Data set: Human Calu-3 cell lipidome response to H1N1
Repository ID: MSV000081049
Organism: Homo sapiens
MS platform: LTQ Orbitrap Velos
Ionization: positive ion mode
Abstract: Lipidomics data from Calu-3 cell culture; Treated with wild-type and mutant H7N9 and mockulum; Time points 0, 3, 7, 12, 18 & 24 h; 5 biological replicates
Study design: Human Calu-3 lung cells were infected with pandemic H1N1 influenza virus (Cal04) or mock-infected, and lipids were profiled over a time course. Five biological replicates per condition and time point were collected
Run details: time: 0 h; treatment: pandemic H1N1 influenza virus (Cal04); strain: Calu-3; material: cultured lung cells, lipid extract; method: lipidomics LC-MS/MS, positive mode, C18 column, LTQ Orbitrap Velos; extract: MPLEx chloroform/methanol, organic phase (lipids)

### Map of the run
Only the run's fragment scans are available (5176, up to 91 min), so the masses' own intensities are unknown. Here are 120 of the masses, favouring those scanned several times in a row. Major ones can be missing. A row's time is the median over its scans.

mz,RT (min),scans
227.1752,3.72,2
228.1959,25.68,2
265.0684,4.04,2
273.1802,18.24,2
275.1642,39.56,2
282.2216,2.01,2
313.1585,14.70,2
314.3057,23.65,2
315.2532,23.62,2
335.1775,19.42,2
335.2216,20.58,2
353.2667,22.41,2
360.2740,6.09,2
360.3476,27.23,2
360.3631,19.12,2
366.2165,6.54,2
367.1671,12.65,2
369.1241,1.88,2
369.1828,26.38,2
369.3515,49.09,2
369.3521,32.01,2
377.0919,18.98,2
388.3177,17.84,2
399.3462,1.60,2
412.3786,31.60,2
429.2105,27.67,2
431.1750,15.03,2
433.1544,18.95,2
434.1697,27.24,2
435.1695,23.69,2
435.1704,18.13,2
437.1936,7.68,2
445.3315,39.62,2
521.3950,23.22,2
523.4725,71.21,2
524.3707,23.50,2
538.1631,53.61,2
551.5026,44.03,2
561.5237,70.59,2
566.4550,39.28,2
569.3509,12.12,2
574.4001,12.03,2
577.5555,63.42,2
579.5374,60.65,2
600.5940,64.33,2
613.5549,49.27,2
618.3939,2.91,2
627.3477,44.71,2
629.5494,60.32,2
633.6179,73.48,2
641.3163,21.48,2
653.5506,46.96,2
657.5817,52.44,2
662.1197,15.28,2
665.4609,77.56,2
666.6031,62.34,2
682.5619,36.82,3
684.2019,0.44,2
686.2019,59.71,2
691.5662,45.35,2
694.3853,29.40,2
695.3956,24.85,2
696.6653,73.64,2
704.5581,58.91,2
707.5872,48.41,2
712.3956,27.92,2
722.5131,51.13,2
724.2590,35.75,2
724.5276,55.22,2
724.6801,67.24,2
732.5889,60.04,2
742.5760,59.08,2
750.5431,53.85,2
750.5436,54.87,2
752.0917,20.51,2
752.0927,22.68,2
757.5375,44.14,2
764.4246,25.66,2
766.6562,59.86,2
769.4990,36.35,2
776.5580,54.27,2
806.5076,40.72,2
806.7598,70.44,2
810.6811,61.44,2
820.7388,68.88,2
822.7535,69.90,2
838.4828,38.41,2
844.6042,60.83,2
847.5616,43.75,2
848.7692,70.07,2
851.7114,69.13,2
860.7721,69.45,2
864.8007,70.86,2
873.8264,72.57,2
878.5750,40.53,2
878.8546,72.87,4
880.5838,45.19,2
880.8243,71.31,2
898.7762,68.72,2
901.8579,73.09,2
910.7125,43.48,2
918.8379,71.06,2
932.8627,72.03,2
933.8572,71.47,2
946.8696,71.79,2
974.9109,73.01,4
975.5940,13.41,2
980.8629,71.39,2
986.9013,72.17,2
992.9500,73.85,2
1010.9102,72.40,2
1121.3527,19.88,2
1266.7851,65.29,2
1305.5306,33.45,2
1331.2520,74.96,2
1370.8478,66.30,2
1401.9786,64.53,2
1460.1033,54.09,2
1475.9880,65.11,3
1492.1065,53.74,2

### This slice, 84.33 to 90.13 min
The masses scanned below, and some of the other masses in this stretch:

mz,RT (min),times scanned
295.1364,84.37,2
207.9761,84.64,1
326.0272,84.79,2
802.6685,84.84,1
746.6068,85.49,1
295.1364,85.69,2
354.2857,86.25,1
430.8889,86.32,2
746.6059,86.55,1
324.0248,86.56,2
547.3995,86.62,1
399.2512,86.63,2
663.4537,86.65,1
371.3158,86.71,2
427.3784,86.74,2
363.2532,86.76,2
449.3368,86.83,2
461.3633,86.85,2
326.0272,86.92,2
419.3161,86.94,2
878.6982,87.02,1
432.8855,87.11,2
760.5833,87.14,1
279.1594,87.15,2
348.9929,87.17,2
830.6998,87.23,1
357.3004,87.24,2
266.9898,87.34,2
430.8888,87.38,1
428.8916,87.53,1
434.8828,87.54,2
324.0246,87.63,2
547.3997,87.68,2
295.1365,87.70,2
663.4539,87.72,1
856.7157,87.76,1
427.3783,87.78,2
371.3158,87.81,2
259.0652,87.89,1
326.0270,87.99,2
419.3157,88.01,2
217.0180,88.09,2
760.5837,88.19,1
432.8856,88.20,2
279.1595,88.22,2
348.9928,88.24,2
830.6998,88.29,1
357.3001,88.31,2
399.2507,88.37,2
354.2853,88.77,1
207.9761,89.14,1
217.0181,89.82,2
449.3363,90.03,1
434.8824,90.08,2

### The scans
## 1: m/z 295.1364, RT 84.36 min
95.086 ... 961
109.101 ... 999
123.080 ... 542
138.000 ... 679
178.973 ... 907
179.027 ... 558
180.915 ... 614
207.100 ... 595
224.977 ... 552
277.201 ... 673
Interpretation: By mass alone: 123.080 C8H11O+, 109.101 C8H13+, 95.086 C7H11+.

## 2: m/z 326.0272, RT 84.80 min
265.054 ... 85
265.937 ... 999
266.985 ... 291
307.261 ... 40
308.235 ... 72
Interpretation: Reads as inorganic or metal-containing ion. This scan alone may not settle the call. Estimated probability 0.78.

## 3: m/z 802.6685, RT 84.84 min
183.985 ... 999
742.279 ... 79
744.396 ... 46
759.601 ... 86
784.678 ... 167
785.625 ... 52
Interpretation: Ion formula probably C46H93NO7P+. This scan alone may not settle the call. Some main peaks are unassigned, so the spectrum may be mixed.

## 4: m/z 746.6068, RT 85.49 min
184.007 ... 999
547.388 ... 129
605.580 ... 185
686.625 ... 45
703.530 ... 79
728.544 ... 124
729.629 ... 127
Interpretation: Ion formula probably C42H85NO7P+.

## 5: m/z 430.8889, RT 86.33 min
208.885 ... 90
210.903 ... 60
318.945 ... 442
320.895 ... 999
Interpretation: Reads as inorganic or metal-containing ion. Estimated probability 0.80.

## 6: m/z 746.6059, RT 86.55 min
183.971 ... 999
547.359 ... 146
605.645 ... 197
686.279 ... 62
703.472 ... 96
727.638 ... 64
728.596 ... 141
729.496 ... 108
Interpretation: Ion formula probably C42H85NO7P+. Some main peaks are unassigned, so the spectrum may be mixed.

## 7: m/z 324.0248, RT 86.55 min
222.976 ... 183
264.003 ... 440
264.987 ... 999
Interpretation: Ranked ion formulas (unconfirmed): C8H16KNO8P+, score 0.13. Neutral losses: C2H4O2 to 264.003.

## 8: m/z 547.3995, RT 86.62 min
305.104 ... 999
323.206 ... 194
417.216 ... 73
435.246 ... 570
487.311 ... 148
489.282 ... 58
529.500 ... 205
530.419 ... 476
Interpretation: Composition C33H55O6+; not identified further. This scan alone may not settle the call. Some main peaks are unassigned, so the spectrum may be mixed.

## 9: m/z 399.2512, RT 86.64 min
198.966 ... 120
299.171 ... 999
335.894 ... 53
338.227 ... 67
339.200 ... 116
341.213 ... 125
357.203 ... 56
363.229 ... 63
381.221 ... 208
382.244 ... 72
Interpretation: Ion formula probably C18H40O7P+. This scan alone may not settle the call.

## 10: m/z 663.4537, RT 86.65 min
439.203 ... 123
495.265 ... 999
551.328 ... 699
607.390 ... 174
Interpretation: [M+H]+ of C42H63O4P, probably Tris(2,4-di-tert-butylphenyl)phosphate, CC(C)(C)c1ccc(OP(=O)(Oc2ccc(C(C)(C)C)cc2C(C)(C)C)Oc2ccc(C(C)(C)C)cc2C(C)(C)C)c(C(C)(C)C)c1. Estimated probability 0.80.
Peak assignments:
- 439.203 = C26H32O4P+
- 495.265 = C30H40O4P+
- 551.328 = C34H48O4P+
- 607.390 = C38H56O4P+
Possible structures for C42H63O4P [M+H]+ (probability):
- Tris(2,4-di-tert-butylphenyl)phosphate, CC(C)(C)c1ccc(OP(=O)(Oc2ccc(C(C)(C)C)cc2C(C)(C)C)Oc2ccc(C(C)(C)C)cc2C(C)(C)C)c(C(C)(C)C)c1 80%
- tris(3,5-ditert-butylphenyl) phosphate, CC(C)(C)c1cc(OP(=O)(Oc2cc(C(C)(C)C)cc(C(C)(C)C)c2)Oc2cc(C(C)(C)C)cc(C(C)(C)C)c2)cc(C(C)(C)C)c1 4%
- something else 16%

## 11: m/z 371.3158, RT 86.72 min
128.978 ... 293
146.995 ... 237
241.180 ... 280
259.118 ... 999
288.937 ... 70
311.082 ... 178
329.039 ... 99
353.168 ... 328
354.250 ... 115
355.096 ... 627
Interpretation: Composition C22H43O4+; not identified further. This scan alone may not settle the call. Some main peaks are unassigned, so the spectrum may be mixed.

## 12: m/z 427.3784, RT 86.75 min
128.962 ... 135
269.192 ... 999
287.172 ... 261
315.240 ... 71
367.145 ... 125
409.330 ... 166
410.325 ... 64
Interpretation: Composition C26H51O4+; not identified further. This scan alone may not settle the call. Some main peaks are unassigned, so the spectrum may be mixed.

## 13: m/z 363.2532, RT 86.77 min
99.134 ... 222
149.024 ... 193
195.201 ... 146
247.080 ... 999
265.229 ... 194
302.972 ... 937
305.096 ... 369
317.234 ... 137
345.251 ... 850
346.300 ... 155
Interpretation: Ion formula probably C22H35O4+. Some main peaks are unassigned, so the spectrum may be mixed.

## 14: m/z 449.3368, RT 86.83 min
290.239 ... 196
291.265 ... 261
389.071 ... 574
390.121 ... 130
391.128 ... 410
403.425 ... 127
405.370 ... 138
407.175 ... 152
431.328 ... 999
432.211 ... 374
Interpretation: Ion formula probably C26H45N2O4+.

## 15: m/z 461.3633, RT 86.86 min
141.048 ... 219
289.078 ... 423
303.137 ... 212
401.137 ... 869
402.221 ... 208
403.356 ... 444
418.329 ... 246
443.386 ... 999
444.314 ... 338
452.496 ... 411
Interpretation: Ion formula probably C29H49O4+. This scan alone may not settle the call.

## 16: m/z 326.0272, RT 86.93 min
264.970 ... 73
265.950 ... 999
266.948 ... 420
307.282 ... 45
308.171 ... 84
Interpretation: Reads as inorganic or metal-containing ion. This scan alone may not settle the call. Estimated probability 0.78.

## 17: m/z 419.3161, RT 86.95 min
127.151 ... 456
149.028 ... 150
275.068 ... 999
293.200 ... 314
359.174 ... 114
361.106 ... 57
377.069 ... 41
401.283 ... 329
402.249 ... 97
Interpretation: Ion formula probably C26H43O4+. This scan alone may not settle the call. Some main peaks are unassigned, so the spectrum may be mixed.

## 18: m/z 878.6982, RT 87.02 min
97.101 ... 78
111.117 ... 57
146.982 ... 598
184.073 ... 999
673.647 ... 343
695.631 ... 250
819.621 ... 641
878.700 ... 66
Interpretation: By mass alone: 111.117 C8H15+, 97.101 C7H13+.

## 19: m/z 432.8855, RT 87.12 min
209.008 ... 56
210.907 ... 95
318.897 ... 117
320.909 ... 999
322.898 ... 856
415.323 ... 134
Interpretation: Reads as inorganic or metal-containing ion. This scan alone may not settle the call. Estimated probability 0.78.

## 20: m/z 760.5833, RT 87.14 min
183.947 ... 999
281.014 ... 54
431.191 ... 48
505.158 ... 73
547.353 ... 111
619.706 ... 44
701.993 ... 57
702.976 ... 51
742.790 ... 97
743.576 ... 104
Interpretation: Ion formula probably C42H83NO8P+. This scan alone may not settle the call. Some main peaks are unassigned, so the spectrum may be mixed.

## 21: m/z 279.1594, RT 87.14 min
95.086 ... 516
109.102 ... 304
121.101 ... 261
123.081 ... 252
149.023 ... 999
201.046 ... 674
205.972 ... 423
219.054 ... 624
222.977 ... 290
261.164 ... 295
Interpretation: Likely formula C16H22O4 ([M+H]+, ion C16H23O4+).

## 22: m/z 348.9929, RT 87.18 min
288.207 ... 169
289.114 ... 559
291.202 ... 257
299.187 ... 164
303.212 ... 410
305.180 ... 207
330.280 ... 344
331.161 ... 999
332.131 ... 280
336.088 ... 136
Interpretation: Reads as inorganic or metal-containing ion. This scan alone may not settle the call. Estimated probability 0.78.

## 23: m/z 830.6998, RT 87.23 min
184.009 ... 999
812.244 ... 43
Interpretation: Ion formula probably C48H97NO7P+. This scan alone may not settle the call.

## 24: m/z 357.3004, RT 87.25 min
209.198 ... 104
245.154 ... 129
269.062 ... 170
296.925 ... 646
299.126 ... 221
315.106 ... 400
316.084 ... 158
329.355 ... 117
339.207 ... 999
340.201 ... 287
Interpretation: Ion formula probably C21H41O4+. This scan alone may not settle the call.

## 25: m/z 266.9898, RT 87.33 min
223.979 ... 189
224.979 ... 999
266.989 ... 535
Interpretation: Reads as inorganic or metal-containing ion. Estimated probability 0.80.

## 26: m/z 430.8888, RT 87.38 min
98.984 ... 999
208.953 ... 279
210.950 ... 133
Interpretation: Reads as inorganic or metal-containing ion. Estimated probability 0.80.

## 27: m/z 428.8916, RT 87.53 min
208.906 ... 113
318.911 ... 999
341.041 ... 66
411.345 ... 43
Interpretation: Composition C9H16Cl6O4P+; not identified further. This scan alone may not settle the call.

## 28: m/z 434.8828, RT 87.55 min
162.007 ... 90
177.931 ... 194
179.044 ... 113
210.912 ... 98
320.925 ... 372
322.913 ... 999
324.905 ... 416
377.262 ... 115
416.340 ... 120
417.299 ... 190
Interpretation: Reads as inorganic or metal-containing ion. This scan alone may not settle the call. Estimated probability 0.78.

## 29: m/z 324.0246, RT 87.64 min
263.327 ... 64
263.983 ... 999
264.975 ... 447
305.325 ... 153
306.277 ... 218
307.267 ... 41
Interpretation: Reads as inorganic or metal-containing ion. This scan alone may not settle the call. Estimated probability 0.78.

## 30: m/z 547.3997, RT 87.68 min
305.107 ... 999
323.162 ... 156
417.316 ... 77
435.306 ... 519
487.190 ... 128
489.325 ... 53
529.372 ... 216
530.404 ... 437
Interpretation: Composition C33H55O6+; not identified further. This scan alone may not settle the call. Some main peaks are unassigned, so the spectrum may be mixed.

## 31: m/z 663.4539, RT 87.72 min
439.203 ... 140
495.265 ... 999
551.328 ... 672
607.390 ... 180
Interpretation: [M+H]+ of C42H63O4P, probably Tris(2,4-di-tert-butylphenyl)phosphate, CC(C)(C)c1ccc(OP(=O)(Oc2ccc(C(C)(C)C)cc2C(C)(C)C)Oc2ccc(C(C)(C)C)cc2C(C)(C)C)c(C(C)(C)C)c1. Estimated probability 0.80.
Peak assignments:
- 439.203 = C26H32O4P+
- 495.265 = C30H40O4P+
- 551.328 = C34H48O4P+
- 607.390 = C38H56O4P+
Possible structures for C42H63O4P [M+H]+ (probability):
- Tris(2,4-di-tert-butylphenyl)phosphate, CC(C)(C)c1ccc(OP(=O)(Oc2ccc(C(C)(C)C)cc2C(C)(C)C)Oc2ccc(C(C)(C)C)cc2C(C)(C)C)c(C(C)(C)C)c1 80%
- tris(3,5-ditert-butylphenyl) phosphate, CC(C)(C)c1cc(OP(=O)(Oc2cc(C(C)(C)C)cc(C(C)(C)C)c2)Oc2cc(C(C)(C)C)cc(C(C)(C)C)c2)cc(C(C)(C)C)c1 4%
- something else 16%

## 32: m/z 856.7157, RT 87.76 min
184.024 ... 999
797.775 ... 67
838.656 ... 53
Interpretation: Ion formula probably C50H99NO7P+. This scan alone may not settle the call.

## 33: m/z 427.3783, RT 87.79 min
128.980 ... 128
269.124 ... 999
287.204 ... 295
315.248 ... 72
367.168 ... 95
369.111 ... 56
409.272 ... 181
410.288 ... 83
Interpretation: Composition C26H51O4+; not identified further. This scan alone may not settle the call. Some main peaks are unassigned, so the spectrum may be mixed.

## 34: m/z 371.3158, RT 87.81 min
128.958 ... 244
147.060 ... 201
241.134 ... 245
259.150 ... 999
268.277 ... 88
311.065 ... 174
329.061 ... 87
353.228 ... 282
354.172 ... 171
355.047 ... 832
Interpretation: Composition C22H43O4+; not identified further. This scan alone may not settle the call. Some main peaks are unassigned, so the spectrum may be mixed.

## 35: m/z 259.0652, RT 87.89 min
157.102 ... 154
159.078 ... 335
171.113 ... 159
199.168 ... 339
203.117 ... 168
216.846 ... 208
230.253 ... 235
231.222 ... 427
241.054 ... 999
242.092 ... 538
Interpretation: Neutral losses: H2O to 241.054.

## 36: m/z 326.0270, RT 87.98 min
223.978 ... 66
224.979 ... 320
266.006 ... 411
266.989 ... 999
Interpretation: Ranked ion formulas (unconfirmed): C14H7F3NO5+, score 0.35. Neutral losses: C2H4O2 to 266.006.

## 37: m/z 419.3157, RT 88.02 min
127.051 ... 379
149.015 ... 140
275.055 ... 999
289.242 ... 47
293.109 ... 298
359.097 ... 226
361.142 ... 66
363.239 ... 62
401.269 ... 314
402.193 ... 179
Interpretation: Ion formula probably C26H43O4+. This scan alone may not settle the call. Some main peaks are unassigned, so the spectrum may be mixed.

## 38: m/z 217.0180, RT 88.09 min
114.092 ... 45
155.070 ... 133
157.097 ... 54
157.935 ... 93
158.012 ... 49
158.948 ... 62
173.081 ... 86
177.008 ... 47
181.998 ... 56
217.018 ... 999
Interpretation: Unassigned.

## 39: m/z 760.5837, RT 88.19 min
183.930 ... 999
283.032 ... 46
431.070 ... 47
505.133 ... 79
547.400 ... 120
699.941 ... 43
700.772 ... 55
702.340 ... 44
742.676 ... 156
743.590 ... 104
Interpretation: Ion formula probably C42H83NO8P+. Some main peaks are unassigned, so the spectrum may be mixed.

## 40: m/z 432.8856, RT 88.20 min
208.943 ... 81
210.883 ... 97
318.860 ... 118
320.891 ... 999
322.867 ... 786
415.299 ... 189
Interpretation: Reads as inorganic or metal-containing ion. This scan alone may not settle the call. Estimated probability 0.78.

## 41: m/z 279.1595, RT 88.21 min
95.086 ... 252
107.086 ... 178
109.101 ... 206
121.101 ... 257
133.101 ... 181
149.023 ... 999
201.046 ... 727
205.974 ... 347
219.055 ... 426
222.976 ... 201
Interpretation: Tentatively Dibutyl phthalate, CCCCOC(=O)c1ccccc1C(=O)OCCCC or a related isomer (C16H22O4, [M+H]+). Estimated probability 0.56.
Peak assignments:
- 95.086 = C7H11+
- 107.086 = C8H11+
- 109.101 = C8H13+
- 121.101 = C9H13+
- 133.101 = C10H13+
- 149.023 = C8H5O3+
Possible structures for C16H22O4 [M+H]+ (probability):
- Dibutyl phthalate, CCCCOC(=O)c1ccccc1C(=O)OCCCC 9%
- Octyl hydrogen phthalate, CCCCCCCCOC(=O)c1ccccc1C(=O)O 4%
- something else 87%

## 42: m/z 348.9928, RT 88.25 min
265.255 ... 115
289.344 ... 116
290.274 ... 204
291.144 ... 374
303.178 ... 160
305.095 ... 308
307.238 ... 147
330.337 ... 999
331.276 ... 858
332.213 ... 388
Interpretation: Reads as inorganic or metal-containing ion. This scan alone may not settle the call. Estimated probability 0.78.

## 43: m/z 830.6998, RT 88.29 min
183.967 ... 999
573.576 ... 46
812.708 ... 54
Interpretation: Ion formula probably C48H97NO7P+. This scan alone may not settle the call. Some main peaks are unassigned, so the spectrum may be mixed.

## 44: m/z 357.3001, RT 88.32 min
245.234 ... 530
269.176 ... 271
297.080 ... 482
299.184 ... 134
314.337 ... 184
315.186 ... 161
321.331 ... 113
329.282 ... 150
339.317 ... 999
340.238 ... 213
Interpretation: Ion formula probably C21H41O4+. This scan alone may not settle the call.

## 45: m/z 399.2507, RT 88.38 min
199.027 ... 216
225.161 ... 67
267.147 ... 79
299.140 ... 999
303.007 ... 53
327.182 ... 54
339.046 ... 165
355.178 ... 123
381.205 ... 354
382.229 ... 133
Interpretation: Ion formula probably C18H40O7P+. This scan alone may not settle the call. Some main peaks are unassigned, so the spectrum may be mixed.

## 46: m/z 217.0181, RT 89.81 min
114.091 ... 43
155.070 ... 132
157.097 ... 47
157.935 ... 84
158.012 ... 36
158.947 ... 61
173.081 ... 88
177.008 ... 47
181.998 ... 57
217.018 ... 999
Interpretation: Unassigned.

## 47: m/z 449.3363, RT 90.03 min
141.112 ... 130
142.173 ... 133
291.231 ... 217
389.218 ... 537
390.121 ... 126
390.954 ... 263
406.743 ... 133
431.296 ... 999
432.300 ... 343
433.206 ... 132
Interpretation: Ion formula probably C26H45N2O4+. This scan alone may not settle the call.

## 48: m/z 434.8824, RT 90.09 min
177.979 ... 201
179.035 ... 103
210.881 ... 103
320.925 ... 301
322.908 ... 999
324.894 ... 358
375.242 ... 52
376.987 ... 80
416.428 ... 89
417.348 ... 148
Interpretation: Reads as inorganic or metal-containing ion. This scan alone may not settle the call. Estimated probability 0.78.

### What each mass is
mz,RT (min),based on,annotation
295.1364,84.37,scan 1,unknown
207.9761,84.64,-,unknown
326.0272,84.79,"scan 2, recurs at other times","probably an inorganic or metal-containing ion (perhaps background, or a peak's tail)"
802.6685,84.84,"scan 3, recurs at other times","tentatively C46H93NO7P+ (the spectrum may be mixed) (perhaps background, or a peak's tail)"
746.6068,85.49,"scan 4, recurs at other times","tentatively C42H85NO7P+ (perhaps background, or a peak's tail)"
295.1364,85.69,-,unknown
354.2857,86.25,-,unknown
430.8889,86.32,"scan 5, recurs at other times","probably an inorganic or metal-containing ion (perhaps background, or a peak's tail)"
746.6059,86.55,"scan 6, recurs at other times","tentatively C42H85NO7P+ (the spectrum may be mixed) (perhaps background, or a peak's tail)"
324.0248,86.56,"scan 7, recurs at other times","unknown (perhaps background, or a peak's tail)"
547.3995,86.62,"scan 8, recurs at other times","probably C33H55O6+ (the spectrum may be mixed) (perhaps background, or a peak's tail)"
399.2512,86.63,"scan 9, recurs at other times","tentatively C18H40O7P+ (perhaps background, or a peak's tail)"
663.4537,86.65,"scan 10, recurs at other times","likely Tris(2,4-di-tert-butylphenyl)phosphate, C42H63O4P [M+H]+, usually a lab contaminant (perhaps background, or a peak's tail)"
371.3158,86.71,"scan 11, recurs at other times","probably C22H43O4+ (the spectrum may be mixed) (perhaps background, or a peak's tail)"
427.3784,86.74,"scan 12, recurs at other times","probably C26H51O4+ (the spectrum may be mixed) (perhaps background, or a peak's tail)"
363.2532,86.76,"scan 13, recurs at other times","tentatively C22H35O4+ (the spectrum may be mixed) (perhaps background, or a peak's tail)"
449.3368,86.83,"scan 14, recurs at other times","tentatively C26H45N2O4+ (perhaps background, or a peak's tail)"
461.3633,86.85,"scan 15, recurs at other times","tentatively C29H49O4+ (perhaps background, or a peak's tail)"
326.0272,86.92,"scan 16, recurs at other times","probably an inorganic or metal-containing ion (perhaps background, or a peak's tail)"
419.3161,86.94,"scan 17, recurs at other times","tentatively C26H43O4+ (the spectrum may be mixed) (perhaps background, or a peak's tail)"
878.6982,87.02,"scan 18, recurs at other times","unknown (perhaps background, or a peak's tail)"
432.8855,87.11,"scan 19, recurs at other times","probably an inorganic or metal-containing ion (perhaps background, or a peak's tail)"
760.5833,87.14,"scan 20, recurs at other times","tentatively C42H83NO8P+ (the spectrum may be mixed) (perhaps background, or a peak's tail)"
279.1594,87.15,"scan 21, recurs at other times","probably C16H22O4 [M+H]+ (perhaps background, or a peak's tail)"
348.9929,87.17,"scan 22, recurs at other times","probably an inorganic or metal-containing ion (perhaps background, or a peak's tail)"
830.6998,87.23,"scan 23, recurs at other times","tentatively C48H97NO7P+ (perhaps background, or a peak's tail)"
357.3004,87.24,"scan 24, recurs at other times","tentatively C21H41O4+ (perhaps background, or a peak's tail)"
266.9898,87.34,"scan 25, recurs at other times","probably an inorganic or metal-containing ion (perhaps background, or a peak's tail)"
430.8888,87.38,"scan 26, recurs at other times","probably an inorganic or metal-containing ion (perhaps background, or a peak's tail)"
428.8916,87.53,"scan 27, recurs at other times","probably C9H16Cl6O4P+ (perhaps background, or a peak's tail)"
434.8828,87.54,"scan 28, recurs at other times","probably an inorganic or metal-containing ion (perhaps background, or a peak's tail)"
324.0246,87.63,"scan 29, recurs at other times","probably an inorganic or metal-containing ion (perhaps background, or a peak's tail)"
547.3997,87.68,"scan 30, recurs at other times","probably C33H55O6+ (the spectrum may be mixed) (perhaps background, or a peak's tail)"
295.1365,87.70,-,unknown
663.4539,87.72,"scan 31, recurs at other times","likely Tris(2,4-di-tert-butylphenyl)phosphate, C42H63O4P [M+H]+, usually a lab contaminant (perhaps background, or a peak's tail)"
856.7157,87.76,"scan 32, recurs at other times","tentatively C50H99NO7P+ (perhaps background, or a peak's tail)"
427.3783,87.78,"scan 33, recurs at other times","probably C26H51O4+ (the spectrum may be mixed) (perhaps background, or a peak's tail)"
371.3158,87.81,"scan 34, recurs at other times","probably C22H43O4+ (the spectrum may be mixed) (perhaps background, or a peak's tail)"
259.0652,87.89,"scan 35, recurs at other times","unknown (perhaps background, or a peak's tail)"
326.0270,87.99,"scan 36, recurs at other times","unknown (perhaps background, or a peak's tail)"
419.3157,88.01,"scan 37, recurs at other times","tentatively C26H43O4+ (the spectrum may be mixed) (perhaps background, or a peak's tail)"
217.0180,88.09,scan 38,unknown
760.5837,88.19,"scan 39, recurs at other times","tentatively C42H83NO8P+ (the spectrum may be mixed) (perhaps background, or a peak's tail)"
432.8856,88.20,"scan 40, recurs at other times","probably an inorganic or metal-containing ion (perhaps background, or a peak's tail)"
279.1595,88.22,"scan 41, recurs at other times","tentatively Dibutyl phthalate or an isomer, C16H22O4 [M+H]+, usually a lab contaminant (perhaps background, or a peak's tail)"
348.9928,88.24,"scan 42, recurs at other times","probably an inorganic or metal-containing ion (perhaps background, or a peak's tail)"
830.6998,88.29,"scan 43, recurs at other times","tentatively C48H97NO7P+ (the spectrum may be mixed) (perhaps background, or a peak's tail)"
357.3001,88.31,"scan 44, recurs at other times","tentatively C21H41O4+ (perhaps background, or a peak's tail)"
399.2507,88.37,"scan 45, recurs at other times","tentatively C18H40O7P+ (the spectrum may be mixed) (perhaps background, or a peak's tail)"
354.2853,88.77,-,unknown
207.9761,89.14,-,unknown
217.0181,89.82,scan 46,unknown
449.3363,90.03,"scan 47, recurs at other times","tentatively C26H45N2O4+ (perhaps background, or a peak's tail)"
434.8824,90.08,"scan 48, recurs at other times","probably an inorganic or metal-containing ion (perhaps background, or a peak's tail)"